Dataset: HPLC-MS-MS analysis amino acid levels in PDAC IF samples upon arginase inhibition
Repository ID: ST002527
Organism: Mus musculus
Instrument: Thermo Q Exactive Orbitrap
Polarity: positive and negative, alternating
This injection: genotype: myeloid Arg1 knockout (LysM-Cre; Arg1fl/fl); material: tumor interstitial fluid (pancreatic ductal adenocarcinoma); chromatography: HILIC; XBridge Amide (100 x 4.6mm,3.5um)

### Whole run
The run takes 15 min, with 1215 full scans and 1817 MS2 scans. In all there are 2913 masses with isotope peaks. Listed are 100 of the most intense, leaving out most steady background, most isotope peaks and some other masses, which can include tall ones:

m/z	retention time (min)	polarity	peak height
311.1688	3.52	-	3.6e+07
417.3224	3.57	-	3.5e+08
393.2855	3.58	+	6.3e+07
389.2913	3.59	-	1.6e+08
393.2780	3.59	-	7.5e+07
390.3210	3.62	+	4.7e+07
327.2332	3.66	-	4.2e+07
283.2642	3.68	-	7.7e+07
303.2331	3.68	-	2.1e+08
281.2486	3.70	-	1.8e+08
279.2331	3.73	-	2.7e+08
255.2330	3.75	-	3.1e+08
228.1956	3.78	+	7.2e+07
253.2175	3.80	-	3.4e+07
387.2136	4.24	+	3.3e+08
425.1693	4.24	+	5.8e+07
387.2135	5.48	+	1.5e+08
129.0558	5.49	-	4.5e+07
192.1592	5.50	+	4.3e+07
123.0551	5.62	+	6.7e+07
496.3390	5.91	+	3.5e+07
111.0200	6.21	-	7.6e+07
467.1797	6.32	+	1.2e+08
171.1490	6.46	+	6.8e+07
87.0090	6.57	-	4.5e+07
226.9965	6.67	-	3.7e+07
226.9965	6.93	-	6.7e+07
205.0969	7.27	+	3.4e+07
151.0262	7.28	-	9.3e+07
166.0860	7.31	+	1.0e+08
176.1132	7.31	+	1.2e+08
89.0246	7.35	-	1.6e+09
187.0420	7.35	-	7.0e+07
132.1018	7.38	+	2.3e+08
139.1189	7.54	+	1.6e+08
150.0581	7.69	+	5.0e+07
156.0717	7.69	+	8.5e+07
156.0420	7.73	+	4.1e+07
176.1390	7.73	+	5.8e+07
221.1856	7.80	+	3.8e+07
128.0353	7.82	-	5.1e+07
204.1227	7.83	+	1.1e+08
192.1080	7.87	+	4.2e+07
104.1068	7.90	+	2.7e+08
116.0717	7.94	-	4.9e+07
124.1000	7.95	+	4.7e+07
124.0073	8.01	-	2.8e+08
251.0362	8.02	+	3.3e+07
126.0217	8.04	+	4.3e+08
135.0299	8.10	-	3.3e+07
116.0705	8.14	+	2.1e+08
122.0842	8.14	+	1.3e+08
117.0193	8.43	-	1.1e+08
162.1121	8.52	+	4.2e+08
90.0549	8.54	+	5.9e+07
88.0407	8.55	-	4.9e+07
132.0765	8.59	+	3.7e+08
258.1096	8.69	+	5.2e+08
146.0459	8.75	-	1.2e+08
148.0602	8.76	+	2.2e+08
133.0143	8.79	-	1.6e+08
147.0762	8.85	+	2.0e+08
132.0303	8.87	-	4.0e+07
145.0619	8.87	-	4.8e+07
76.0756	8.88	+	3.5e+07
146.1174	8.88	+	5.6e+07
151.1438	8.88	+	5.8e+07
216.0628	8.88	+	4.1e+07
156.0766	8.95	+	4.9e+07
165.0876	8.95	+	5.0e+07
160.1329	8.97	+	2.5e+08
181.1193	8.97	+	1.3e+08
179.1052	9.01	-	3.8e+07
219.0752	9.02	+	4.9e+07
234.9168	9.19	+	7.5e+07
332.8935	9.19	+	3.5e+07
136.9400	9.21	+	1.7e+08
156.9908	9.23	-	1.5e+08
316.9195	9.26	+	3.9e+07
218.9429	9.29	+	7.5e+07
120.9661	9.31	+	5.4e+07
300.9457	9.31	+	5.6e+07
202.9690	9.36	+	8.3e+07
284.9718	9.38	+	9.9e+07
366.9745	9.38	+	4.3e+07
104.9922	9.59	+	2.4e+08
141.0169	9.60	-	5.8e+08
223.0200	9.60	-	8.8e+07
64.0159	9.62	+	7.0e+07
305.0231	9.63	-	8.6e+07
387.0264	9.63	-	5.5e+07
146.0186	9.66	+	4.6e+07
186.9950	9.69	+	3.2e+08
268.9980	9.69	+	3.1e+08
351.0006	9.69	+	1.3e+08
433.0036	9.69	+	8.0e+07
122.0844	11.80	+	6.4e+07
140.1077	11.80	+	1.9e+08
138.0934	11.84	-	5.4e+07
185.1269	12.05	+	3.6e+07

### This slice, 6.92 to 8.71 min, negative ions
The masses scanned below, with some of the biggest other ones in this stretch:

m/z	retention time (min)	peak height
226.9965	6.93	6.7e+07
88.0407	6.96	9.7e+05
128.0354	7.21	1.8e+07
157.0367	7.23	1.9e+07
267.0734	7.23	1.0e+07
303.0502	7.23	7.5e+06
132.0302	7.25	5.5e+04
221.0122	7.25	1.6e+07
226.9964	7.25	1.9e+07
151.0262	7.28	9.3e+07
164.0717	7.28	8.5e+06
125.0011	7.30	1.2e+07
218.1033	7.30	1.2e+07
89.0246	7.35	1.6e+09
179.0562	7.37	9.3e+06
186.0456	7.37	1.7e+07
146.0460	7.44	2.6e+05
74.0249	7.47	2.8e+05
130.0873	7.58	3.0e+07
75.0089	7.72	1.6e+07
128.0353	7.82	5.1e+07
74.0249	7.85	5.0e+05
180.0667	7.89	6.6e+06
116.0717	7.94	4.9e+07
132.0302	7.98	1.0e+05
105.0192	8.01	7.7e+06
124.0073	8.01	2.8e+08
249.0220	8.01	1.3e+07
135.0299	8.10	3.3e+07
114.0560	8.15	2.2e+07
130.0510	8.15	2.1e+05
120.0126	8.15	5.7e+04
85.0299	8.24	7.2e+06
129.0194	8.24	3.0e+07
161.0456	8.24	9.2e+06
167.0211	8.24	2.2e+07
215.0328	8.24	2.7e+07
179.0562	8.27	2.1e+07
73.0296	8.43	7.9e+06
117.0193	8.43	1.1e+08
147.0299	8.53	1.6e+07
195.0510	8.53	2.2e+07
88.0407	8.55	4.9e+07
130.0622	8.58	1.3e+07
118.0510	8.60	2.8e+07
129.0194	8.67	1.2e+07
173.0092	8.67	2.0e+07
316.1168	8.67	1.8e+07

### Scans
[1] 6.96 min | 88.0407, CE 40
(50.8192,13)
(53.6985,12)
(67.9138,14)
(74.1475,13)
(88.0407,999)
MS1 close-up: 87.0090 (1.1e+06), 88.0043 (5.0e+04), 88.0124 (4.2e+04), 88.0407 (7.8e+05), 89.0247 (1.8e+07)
Composition C3H6NO2-; not identified further. A better scan would help confirm this.

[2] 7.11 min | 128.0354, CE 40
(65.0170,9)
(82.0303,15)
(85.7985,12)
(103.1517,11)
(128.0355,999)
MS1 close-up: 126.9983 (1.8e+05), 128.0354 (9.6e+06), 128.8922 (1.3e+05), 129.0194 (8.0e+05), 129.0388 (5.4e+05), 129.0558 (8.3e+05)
Composition C5H6NO3-; not identified further. A better scan would help confirm this.

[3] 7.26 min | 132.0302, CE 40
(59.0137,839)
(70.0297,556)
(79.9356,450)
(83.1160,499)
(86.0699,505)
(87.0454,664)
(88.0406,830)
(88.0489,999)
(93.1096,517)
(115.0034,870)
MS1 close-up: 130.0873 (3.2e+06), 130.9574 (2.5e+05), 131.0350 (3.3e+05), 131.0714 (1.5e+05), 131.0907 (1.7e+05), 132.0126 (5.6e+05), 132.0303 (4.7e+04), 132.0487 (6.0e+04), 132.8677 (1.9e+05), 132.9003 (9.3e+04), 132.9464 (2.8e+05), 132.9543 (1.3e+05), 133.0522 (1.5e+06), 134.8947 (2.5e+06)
Composition C4H6NO4-; not identified further. The spectrum may be mixed.

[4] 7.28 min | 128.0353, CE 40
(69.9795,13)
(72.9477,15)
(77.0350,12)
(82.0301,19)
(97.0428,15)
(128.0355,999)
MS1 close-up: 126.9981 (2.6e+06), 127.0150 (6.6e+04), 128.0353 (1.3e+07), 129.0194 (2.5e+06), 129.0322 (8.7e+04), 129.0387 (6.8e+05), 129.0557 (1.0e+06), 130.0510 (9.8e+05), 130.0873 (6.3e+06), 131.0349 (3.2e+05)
Composition C5H6NO3-; not identified further.

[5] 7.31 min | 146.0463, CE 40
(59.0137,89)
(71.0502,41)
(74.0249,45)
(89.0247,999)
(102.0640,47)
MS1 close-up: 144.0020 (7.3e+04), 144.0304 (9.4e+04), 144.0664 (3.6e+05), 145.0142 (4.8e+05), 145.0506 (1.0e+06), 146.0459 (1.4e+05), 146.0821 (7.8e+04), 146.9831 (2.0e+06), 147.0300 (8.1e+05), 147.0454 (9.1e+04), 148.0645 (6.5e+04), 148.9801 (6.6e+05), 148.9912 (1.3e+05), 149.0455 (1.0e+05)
Ion C5H8NO4-, likely [M-H]- of C5H9NO4; structure open.
Peak assignments: 59.0137 C2H3O2- loss of C3H5NO2; 71.0502 C4H7O- loss of CHNO3; 74.0249 C2H4NO2- loss of C3H4O2; 89.0247 C3H5O3- loss of C2H3NO

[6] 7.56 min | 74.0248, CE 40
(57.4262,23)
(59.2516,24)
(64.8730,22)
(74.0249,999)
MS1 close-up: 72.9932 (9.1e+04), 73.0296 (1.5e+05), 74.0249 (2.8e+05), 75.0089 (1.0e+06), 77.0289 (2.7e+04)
Composition C2H4NO2-; not identified further. Possibly formed in the source.

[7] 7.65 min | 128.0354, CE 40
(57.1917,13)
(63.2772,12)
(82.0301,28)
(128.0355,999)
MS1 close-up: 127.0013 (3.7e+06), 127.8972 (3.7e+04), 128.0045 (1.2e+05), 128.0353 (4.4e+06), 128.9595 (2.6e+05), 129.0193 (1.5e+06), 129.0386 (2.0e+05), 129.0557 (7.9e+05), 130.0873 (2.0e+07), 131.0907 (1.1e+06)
Composition C5H6NO3-; not identified further. A better scan would help confirm this.
Peak assignments: 82.0301 C4H4NO- loss of CH2O2; 128.0355 C5H6NO3- precursor

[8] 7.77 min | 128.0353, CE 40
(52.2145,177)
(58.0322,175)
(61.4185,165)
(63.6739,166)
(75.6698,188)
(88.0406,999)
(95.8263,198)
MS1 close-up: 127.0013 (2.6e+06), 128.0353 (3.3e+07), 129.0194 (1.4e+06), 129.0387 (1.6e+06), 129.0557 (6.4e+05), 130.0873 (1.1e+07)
Ion formula probably C5H6NO3-. Much of the strong signal is not assigned to this ion.

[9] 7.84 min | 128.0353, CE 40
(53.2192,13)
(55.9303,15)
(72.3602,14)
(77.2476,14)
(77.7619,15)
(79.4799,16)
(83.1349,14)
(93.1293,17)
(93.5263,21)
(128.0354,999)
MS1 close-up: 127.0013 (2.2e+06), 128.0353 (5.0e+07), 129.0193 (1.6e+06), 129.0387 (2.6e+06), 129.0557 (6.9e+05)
Ion formula probably C5H6NO3-. A better scan would help confirm this.

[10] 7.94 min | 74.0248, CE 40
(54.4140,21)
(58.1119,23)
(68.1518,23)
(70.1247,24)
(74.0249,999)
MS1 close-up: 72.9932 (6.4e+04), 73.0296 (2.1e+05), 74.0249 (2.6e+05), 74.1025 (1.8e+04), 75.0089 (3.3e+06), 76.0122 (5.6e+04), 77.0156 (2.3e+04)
Composition C2H4NO2-; not identified further. Possibly formed in the source.

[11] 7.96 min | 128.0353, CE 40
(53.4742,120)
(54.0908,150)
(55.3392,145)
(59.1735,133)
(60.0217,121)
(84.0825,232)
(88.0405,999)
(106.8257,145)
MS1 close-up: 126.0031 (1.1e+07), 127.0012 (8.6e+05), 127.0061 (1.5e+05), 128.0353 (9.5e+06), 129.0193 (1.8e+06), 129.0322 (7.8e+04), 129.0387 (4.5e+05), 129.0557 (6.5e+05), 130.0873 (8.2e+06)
Composition C5H6NO3-; not identified further.

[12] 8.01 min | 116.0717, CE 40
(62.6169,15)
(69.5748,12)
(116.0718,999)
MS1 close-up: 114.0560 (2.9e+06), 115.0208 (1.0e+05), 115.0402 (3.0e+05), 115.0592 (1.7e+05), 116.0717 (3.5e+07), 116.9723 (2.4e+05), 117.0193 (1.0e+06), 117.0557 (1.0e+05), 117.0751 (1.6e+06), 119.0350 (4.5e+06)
Composition C5H10NO2-; not identified further. A better scan would help confirm this.

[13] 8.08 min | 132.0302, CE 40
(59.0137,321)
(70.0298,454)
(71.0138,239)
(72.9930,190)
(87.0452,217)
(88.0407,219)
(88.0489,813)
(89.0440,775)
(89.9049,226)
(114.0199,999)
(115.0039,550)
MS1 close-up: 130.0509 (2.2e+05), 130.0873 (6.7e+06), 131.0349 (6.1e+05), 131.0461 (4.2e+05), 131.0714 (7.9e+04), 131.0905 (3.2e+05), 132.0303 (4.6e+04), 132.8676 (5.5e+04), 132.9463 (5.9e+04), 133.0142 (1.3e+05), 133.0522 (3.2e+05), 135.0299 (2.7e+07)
Ion C4H6NO4-, likely [M-H]- of C4H7NO4; structure open.
Peak assignments: 59.0137 C2H3O2- loss of C2H3NO2; 70.0298 C3H4NO- loss of CH2O3; 71.0138 C3H3O2- loss of CH3NO2; 72.9930 C2HO3- loss of C2H5NO; 88.0407 C3H6NO2- loss of CO2; 114.0199 C4H4NO3- loss of H2O; 115.0039 C4H3O4- loss of NH3
Candidates for C4H7NO4 [M-H]-, with the chance of each: Aspartic acid, NC(CC(=O)O)C(=O)O (26%); 4-amino-2-hydroxy-4-oxobutanoic acid, NC(=O)CC(O)C(=O)O (12%); not listed (62%)

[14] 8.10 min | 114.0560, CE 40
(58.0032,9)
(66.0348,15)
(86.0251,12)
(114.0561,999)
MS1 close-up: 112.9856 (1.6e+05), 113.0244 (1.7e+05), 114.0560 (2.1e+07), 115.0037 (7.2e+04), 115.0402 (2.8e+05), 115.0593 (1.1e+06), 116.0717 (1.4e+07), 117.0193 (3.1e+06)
Ion C5H8NO2-, likely [M-H]- of C5H9NO2; structure open.
Peak assignments: 66.0348 C4H4N- loss of CH4O2; 86.0251 C3H4NO2- loss of C2H4; 114.0561 C5H8NO2- precursor

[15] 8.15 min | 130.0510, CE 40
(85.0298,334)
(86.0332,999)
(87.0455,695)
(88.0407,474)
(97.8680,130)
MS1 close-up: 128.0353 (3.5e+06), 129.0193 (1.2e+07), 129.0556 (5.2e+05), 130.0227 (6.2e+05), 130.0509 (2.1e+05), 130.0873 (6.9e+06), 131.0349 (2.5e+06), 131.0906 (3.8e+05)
Composition C5H8NO3-; not identified further. The spectrum may be mixed.
Peak assignments: 85.0298 C4H5O2- loss of CH3NO; 87.0455 C4H7O2- loss of HNCO; 88.0407 C3H6NO2- loss of C2H2O

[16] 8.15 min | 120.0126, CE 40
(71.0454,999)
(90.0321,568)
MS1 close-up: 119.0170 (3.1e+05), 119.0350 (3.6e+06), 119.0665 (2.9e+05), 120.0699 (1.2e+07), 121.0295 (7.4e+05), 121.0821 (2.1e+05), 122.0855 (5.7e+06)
Ion formula probably C3H6NO2S-. A better scan would help confirm this. The spectrum may be mixed.

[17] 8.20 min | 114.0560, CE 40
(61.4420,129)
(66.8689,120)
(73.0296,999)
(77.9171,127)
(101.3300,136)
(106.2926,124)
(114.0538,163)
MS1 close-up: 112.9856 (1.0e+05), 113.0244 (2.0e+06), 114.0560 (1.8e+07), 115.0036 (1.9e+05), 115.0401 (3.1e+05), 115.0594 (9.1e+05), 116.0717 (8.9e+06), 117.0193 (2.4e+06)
Ion C5H8NO2-, likely [M-H]- of C5H9NO2; structure open. A better scan would help confirm this.
Peak assignments: 73.0296 C3H5O2- loss of C2H3N

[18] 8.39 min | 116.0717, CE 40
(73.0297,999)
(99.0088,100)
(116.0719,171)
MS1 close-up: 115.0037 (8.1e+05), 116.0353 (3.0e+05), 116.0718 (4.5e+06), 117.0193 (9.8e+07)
Composition C5H10NO2-; not identified further. Likely class: Carboxylic acids and derivatives.
Peak assignments: 73.0297 C3H5O2- loss of C2H5N; 116.0719 C5H10NO2- precursor

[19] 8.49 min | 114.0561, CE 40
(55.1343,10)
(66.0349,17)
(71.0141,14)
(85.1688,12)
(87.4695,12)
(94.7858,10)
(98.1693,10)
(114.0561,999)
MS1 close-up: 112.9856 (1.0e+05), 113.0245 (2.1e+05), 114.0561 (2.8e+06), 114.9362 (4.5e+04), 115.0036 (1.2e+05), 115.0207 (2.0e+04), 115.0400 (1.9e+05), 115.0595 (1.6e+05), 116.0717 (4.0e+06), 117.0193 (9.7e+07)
Ion C5H8NO2-, likely [M-H]- of C5H9NO2; structure open.

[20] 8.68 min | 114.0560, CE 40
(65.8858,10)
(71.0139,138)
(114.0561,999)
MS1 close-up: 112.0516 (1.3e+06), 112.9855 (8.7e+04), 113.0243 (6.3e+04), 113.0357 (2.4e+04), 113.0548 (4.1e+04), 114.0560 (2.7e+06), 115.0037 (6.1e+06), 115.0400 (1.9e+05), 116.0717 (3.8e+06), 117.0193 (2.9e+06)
Ion C5H8NO2-, likely [M-H]- of C5H9NO2; structure open. A better scan would help confirm this.
Peak assignments: 71.0139 C3H3O2- loss of C2H5N; 114.0561 C5H8NO2- precursor
Candidates for C5H9NO2 [M-H]-, with the chance of each: Proline, O=C(O)C1CCCN1 (25%); 4-methylazetidine-2-carboxylic acid, CC1CC(C(=O)O)N1 (10%); 3-aminocyclobutane-1-carboxylic acid, NC1CC(C(=O)O)C1 (7%); 1-methylazetidine-2-carboxylic acid, CN1CCC1C(=O)O (4%); 2-(ethenylamino)propanoic acid, C=CNC(C)C(=O)O (4%); not listed (50%)

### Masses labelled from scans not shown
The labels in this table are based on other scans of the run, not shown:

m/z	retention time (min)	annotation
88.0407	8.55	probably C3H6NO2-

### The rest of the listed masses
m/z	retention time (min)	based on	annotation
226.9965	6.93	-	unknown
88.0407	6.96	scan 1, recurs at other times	probably C3H6NO2- (perhaps background, or a peak's tail)
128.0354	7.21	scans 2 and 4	probably C5H6NO3-
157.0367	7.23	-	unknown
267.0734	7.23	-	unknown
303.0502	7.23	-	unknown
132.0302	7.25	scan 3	probably C4H6NO4- (the spectrum may be mixed)
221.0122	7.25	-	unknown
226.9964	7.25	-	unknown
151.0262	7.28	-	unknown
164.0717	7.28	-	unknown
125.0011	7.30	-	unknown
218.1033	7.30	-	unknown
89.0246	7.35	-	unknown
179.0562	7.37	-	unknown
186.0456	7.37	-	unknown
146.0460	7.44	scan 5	probably C5H9NO4 [M-H]-
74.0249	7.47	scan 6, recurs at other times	probably C2H4NO2- (perhaps background, or a peak's tail)
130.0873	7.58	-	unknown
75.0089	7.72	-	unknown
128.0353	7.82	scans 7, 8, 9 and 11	probably C5H6NO3-
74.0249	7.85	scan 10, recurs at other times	probably C2H4NO2- (perhaps background, or a peak's tail)
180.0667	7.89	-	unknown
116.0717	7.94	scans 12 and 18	probably C5H10NO2-
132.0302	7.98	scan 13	probably C4H7NO4 [M-H]-
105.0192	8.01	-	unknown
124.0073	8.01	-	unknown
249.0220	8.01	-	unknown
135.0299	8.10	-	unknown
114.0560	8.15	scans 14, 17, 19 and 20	probably C5H9NO2 [M-H]-
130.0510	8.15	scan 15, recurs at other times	C5H8NO3- (the spectrum may be mixed) (perhaps background, or a peak's tail)
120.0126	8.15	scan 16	tentatively C3H6NO2S- (the spectrum may be mixed)
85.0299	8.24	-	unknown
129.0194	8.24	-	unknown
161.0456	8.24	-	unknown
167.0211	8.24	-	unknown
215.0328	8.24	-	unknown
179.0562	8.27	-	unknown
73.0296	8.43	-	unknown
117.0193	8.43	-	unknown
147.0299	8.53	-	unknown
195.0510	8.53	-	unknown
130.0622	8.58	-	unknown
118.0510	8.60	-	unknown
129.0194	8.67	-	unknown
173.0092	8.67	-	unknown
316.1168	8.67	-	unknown